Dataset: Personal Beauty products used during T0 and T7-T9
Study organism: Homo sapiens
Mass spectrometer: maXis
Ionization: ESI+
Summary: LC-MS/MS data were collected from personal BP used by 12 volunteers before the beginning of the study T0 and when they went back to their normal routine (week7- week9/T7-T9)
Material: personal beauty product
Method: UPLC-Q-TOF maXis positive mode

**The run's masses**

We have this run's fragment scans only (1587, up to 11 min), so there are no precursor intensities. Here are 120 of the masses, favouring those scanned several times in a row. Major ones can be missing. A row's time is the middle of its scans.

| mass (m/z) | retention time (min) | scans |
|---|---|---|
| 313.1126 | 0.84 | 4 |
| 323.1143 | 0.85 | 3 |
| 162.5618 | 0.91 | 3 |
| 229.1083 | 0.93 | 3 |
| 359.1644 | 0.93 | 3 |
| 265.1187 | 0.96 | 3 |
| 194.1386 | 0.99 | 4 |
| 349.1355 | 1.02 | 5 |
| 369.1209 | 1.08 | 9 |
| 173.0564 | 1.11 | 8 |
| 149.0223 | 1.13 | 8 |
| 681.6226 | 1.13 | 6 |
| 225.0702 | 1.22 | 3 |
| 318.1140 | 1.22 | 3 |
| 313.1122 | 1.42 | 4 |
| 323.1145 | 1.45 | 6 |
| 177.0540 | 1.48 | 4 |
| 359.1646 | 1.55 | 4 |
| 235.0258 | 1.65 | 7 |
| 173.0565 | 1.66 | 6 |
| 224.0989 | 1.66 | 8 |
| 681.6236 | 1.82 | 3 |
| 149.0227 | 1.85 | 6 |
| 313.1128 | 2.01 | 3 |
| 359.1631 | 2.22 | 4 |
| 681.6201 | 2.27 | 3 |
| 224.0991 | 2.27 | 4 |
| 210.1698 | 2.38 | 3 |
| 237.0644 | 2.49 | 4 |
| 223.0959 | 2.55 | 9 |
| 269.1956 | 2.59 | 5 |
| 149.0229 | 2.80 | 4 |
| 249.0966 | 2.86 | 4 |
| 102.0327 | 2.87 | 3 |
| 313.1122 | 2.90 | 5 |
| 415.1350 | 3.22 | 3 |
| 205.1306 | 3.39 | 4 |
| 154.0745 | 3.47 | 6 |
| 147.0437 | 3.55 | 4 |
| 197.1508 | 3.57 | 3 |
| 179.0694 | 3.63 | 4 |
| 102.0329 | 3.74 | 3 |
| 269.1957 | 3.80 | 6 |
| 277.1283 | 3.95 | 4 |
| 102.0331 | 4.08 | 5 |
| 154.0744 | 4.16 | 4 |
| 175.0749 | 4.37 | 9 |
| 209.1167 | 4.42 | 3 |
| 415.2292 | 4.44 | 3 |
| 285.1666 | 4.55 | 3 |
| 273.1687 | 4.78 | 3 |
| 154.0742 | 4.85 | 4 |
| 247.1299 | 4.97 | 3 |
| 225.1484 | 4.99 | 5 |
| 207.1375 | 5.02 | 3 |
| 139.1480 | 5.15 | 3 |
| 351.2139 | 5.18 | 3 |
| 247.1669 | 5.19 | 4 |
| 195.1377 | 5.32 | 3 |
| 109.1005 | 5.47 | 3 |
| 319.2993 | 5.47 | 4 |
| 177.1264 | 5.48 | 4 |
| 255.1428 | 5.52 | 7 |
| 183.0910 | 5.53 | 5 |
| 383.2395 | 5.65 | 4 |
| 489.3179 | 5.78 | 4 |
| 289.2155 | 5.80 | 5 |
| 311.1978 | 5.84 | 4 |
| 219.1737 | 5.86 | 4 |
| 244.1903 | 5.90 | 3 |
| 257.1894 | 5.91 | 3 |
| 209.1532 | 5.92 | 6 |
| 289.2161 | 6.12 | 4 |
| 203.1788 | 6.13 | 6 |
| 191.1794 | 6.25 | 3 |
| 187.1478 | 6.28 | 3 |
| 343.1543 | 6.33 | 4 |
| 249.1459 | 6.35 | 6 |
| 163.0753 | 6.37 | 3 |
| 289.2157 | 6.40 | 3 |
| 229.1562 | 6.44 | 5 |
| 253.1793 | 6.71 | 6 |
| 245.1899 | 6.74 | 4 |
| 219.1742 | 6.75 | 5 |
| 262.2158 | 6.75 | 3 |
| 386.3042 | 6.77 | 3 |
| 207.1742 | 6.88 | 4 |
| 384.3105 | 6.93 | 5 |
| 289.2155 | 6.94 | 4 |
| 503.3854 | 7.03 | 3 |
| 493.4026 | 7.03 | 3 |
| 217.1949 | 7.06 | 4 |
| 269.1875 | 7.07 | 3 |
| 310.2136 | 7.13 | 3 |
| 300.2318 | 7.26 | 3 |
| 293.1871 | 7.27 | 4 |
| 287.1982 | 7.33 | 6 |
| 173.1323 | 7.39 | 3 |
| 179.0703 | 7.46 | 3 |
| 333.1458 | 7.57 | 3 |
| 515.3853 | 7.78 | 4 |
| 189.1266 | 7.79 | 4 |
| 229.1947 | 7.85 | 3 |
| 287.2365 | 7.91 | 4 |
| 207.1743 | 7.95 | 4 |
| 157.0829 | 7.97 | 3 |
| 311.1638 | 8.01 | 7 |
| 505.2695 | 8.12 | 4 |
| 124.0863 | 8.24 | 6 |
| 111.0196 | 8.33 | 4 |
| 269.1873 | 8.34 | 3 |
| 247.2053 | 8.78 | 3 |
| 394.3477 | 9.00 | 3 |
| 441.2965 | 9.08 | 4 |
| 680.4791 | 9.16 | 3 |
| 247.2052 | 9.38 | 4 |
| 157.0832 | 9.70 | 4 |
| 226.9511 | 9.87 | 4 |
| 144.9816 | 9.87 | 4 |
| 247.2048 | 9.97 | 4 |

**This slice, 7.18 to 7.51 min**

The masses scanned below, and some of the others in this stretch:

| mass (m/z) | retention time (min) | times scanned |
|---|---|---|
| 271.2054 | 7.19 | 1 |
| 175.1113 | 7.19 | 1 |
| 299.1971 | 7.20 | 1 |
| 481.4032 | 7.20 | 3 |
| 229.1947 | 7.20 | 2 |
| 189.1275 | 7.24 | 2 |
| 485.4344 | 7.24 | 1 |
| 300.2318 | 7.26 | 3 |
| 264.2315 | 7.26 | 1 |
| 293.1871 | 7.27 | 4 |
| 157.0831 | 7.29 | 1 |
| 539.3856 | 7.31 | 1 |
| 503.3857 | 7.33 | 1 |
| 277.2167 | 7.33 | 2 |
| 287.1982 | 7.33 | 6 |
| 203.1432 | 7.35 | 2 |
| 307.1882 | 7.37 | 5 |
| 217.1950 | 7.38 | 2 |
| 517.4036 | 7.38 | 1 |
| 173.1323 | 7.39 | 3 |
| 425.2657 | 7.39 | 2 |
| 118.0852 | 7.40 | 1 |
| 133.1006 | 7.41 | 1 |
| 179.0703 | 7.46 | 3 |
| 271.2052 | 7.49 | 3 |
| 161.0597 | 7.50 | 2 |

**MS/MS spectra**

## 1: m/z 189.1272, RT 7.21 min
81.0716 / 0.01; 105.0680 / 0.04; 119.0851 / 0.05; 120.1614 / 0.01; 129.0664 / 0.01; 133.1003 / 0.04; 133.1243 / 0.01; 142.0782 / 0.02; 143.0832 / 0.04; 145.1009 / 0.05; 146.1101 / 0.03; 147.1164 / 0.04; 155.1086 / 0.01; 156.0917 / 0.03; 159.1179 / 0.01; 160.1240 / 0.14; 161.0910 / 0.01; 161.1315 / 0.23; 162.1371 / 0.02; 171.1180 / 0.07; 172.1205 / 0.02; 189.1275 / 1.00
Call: Fragments: 171.1180 C13H15+, 161.1315 C12H17+, 145.1009 C11H13+, 119.0851 C9H11+. The ion is C13H17O+.

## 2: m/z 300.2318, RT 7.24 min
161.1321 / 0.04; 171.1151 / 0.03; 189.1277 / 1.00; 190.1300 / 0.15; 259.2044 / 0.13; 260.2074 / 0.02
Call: Assigned product ions: 259.2044 C18H27O+, 189.1277 C13H17O+. Tentative composition C20H30NO+.

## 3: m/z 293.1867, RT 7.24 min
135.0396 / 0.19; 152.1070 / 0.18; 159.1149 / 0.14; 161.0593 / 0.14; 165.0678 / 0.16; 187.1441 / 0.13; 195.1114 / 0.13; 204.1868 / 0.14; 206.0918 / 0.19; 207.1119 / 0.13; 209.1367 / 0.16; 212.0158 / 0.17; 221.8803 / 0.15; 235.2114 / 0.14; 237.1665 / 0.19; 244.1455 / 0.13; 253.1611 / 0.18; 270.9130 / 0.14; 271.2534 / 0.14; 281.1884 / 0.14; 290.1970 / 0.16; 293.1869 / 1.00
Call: The ion is C19H26NaO+. Another ion of the same compound would help confirm this. Much of the strong signal is not assigned to this ion.

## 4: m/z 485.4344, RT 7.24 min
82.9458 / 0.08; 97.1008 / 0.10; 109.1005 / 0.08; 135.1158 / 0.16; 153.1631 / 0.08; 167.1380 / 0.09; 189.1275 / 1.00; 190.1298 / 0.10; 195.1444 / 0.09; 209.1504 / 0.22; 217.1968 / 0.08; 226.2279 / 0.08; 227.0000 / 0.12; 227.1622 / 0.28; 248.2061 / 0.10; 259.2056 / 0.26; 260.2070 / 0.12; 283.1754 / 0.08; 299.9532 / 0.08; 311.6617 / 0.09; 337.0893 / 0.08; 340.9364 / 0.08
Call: Fragments with one fitting formula: 153.1631 C11H21+, 97.1008 C7H13+. Formula: undetermined. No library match.

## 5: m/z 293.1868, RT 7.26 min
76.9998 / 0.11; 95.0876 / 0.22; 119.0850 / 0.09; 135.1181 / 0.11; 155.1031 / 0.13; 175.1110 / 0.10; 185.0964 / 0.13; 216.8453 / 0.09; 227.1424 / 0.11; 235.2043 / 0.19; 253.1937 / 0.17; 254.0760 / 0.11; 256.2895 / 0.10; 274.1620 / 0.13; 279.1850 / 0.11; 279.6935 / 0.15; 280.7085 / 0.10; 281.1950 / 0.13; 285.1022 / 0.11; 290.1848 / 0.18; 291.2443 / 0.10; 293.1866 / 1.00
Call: The ion is C19H26NaO+. Another ion of the same compound would help confirm this.

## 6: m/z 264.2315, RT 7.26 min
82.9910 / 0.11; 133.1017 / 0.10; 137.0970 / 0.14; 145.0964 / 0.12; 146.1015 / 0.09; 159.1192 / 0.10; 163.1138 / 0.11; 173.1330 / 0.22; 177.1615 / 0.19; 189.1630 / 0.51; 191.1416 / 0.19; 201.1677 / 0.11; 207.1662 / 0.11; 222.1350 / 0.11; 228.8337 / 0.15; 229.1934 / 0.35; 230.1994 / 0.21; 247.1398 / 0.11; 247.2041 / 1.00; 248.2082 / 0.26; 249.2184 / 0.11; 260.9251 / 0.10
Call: Mass differences fit NH3 to 247.2041, H2O + NH3 to 229.1934. Fragments: 247.2041 C17H27O+, 229.1934 C17H25+, 191.1416 C13H19O+, 189.1630 C14H21+, 137.0970 C9H13O+, 133.1017 C10H13+. Tentative composition C17H30NO+.

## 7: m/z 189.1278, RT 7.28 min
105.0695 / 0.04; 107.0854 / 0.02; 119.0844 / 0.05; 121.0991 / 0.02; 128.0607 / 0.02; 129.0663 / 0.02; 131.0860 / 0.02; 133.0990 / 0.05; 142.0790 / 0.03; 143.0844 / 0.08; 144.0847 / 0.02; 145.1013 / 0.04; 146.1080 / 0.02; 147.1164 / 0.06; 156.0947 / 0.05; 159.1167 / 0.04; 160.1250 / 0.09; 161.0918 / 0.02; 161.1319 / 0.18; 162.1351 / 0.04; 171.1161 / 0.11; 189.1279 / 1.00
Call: Assigned ions: 171.1161 C13H15+, 161.1319 C12H17+, 143.0844 C11H11+. The ion is C13H17O+.

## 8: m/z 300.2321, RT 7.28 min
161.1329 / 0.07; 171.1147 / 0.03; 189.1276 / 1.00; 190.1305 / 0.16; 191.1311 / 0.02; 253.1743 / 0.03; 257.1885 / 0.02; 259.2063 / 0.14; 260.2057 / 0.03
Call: Fragments: 259.2063 C18H27O+, 189.1276 C13H17O+, 161.1329 C12H17+. Tentative composition C20H30NO+.

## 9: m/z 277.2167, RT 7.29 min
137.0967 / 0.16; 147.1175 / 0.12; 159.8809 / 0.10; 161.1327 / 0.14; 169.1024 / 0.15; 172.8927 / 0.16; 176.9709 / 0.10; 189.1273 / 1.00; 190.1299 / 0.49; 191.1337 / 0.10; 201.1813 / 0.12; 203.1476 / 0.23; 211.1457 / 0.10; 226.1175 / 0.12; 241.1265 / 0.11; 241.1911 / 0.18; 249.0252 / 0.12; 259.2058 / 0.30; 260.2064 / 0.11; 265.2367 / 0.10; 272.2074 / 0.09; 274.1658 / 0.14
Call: Mass differences fit H2O to 259.2058. Peaks explained: 259.2058 C18H27O+, 189.1273 C13H17O+, 161.1327 C12H17+, 137.0967 C9H13O+. Likely formula C18H28O2 ([M+H]+, ion C18H29O2+). Much of the strong signal is not assigned to this ion.

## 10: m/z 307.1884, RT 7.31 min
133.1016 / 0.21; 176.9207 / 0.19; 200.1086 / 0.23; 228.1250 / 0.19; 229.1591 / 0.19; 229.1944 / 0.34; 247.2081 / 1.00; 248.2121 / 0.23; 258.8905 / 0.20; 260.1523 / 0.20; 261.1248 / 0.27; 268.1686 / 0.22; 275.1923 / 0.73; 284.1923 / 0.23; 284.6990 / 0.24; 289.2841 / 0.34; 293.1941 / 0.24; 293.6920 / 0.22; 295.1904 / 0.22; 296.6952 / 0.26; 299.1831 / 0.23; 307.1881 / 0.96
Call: Tentative composition C18H27O4+. A better scan would help confirm this. Much of the strong signal is not assigned to this ion.

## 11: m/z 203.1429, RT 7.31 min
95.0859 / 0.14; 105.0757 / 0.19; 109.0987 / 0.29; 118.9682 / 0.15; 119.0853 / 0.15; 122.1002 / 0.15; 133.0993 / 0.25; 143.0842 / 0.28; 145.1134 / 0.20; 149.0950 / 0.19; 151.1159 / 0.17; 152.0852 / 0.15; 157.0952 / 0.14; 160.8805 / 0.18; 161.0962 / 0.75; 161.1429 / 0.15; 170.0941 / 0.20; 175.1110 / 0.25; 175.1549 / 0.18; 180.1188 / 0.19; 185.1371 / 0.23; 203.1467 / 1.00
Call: Mass differences fit C2H4 to 175.1110, C3H6 to 161.0962. Fragments with one fitting formula: 119.0853 C9H11+, 95.0859 C7H11+. Formula: undetermined. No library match.

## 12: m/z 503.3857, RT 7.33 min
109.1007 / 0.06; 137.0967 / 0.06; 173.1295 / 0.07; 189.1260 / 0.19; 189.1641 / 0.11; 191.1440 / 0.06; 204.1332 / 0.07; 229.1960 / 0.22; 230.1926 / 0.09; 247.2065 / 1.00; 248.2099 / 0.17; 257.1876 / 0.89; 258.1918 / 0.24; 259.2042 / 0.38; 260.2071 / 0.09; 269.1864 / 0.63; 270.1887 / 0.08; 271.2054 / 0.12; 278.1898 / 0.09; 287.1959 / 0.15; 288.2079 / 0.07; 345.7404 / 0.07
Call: Ranked ion formulas (unconfirmed): C30H51N2O4+, score 0.32. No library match.

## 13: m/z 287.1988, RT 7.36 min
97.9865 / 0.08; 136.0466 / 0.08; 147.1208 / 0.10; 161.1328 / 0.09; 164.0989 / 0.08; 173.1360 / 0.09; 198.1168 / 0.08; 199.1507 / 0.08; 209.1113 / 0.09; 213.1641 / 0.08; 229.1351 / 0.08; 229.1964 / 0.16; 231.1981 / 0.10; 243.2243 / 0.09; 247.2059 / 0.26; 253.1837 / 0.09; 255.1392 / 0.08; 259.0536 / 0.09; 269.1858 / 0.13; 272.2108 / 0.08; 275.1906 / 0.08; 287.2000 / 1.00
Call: Tentative composition C19H27O2+. This spectrum alone may not be enough to confirm it.

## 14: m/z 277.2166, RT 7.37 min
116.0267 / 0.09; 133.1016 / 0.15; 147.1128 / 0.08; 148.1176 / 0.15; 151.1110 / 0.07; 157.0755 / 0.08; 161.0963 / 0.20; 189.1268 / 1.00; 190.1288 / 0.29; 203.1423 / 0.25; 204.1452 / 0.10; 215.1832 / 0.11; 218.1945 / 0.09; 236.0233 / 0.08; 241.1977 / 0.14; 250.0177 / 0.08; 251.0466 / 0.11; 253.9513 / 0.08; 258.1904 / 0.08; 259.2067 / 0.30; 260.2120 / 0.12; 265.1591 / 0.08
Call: Fragment formulas: 259.2067 C18H27O+, 203.1423 C14H19O+, 189.1268 C13H17O+, 161.0963 C11H13O+. The ion is C18H29O2+.
Candidates for C18H28O2 [M+H]+, with the chance of each:
- Bolandiol, CC12CCC3C4CCC(O)C=C4CCC3C1CCC2O 0.23
- CC1(C)CC(=O)C2=C(C1)CC1(C)CC(C)(C)CC2(O)C1 0.08
- Plakolide A, C=C1CC(C)(C=CC=CCCCCCCCC)OC1=O 0.06
- something else 0.63

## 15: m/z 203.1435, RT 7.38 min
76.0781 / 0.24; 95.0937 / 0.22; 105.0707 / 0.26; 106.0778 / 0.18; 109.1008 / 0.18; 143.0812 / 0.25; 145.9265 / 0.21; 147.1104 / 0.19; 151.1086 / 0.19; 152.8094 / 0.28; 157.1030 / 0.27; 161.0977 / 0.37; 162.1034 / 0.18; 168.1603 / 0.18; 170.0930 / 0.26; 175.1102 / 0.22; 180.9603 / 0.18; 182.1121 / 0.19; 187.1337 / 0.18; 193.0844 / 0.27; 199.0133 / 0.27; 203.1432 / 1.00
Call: Peaks explained: 175.1102 C12H15O+, 109.1008 C8H13+, 105.0707 C8H9+. Tentative composition C14H19O+. Much of the strong signal is not assigned to this ion.

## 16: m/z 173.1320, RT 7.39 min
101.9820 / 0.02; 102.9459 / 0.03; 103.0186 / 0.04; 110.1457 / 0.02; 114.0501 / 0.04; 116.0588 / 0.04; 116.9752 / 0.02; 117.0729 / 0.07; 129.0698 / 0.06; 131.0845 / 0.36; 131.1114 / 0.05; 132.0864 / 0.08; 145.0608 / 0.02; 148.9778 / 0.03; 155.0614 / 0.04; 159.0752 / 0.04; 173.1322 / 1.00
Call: Mass differences fit C3H6 to 131.0845. Tentative composition C13H17+. A better scan would help confirm this.

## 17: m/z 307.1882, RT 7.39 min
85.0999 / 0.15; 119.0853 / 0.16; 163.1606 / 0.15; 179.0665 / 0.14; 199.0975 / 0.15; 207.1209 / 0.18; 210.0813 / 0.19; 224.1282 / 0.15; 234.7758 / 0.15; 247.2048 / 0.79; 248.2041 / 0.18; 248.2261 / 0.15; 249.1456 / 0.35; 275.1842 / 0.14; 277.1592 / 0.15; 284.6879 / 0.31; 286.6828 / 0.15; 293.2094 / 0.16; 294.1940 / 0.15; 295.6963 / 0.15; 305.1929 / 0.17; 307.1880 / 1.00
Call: Fragments with one fitting formula: 119.0853 C9H11+, 85.0999 C6H13+. Formula: undetermined. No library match.

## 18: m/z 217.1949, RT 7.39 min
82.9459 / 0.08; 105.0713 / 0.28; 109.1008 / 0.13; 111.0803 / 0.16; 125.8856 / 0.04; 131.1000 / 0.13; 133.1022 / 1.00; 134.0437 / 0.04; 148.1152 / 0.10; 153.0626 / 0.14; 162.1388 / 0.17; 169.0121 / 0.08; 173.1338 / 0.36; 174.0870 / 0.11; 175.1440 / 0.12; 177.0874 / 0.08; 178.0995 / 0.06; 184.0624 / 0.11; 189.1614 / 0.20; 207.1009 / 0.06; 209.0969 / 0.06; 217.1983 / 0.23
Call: Tentative composition C16H25+.

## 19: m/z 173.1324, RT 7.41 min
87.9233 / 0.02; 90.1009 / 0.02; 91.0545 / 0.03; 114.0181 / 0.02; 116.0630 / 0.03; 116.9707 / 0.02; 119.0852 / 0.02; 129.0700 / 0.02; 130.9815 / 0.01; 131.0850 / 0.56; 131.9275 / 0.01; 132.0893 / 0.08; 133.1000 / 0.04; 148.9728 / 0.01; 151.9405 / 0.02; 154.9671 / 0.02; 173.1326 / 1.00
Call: Mass differences fit C3H6 to 131.0850. Tentative composition C13H17+.

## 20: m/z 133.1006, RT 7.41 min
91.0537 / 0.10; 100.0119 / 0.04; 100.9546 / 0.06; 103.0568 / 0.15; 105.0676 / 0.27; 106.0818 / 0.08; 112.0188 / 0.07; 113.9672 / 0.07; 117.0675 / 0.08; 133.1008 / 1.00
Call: Mass differences fit C3H6 to 91.0537. Tentative composition C10H13+.

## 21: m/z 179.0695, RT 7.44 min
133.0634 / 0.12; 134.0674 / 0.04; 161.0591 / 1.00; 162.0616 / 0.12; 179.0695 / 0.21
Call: Losses: H2O (water) to 161.0591, CH2O2 (formic acid (or H2O + CO)) to 133.0634. Neutral formula C10H10O3 ([M+H]+); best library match 4-Methoxycinnamic acid, SMILES COc1ccc(C=CC(=O)O)cc1. Alternative with the same formula: 3-Methoxycinnamic acid (COc1cccc(C=CC(=O)O)c1). Class: Phenylpropanoids and polyketides / Cinnamic acids and derivatives.

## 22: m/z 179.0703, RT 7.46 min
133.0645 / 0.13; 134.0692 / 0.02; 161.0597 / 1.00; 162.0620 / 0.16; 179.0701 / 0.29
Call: Mass differences fit H2O to 161.0597, CH2O2 to 133.0645. Tentatively 4-Methoxycinnamic acid, COc1ccc(C=CC(=O)O)cc1 (C10H10O3, [M+H]+). Likely class: Cinnamic acids and derivatives.
Candidates for C10H10O3 [M+H]+, with the chance of each:
- 4-Methoxycinnamic acid, COc1ccc(C=CC(=O)O)cc1 0.68
- something else 0.32

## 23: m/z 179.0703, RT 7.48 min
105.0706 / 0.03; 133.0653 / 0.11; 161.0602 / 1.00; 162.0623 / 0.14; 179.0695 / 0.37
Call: Assigned product ions: 161.0602 C10H9O2+, 133.0653 C9H9O+. The ion is C10H11O3+. Likely class: Cinnamic acids and derivatives.

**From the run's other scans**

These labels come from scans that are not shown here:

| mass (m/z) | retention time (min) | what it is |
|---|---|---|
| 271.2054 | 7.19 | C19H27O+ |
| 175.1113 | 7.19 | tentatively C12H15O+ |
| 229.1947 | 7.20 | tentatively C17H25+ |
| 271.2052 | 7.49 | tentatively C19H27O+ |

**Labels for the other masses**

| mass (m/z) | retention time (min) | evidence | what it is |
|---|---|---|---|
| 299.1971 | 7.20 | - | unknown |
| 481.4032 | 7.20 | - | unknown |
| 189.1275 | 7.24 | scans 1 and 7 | C13H17O+ |
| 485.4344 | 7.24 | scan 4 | unknown |
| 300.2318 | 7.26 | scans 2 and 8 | tentatively C20H30NO+ |
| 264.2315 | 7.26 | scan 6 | tentatively C17H30NO+ |
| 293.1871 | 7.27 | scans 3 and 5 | probably C19H26NaO+ (the spectrum may be mixed) |
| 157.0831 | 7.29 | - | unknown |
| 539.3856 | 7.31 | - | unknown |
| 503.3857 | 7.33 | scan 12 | unknown |
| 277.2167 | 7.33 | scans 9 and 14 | probably C18H28O2 [M+H]+ (the spectrum may be mixed) |
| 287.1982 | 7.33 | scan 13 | tentatively C19H27O2+ |
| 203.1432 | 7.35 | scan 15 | tentatively C14H19O+ (the spectrum may be mixed) |
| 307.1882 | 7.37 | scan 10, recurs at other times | tentatively C18H27O4+ (the spectrum may be mixed) (perhaps background, or a peak's tail) |
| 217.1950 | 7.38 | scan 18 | tentatively C16H25+ |
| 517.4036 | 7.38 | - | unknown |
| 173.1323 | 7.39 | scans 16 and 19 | tentatively C13H17+ |
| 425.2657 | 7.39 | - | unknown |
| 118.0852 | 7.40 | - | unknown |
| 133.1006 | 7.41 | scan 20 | tentatively C10H13+ |
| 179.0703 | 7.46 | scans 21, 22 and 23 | putatively 4-Methoxycinnamic acid or an isomer, C10H10O3 [M+H]+ |
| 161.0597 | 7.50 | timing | probably [M+H-H2O]+ of the molecule that gives 179.0703 (putatively 4-Methoxycinnamic acid or an isomer) |

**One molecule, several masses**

- At 7.46 min, 2 masses probably come from one molecule, putatively 4-Methoxycinnamic acid or an isomer (C10H10O3): 179.0703 [M+H]+ and 161.0597 [M+H-H2O]+.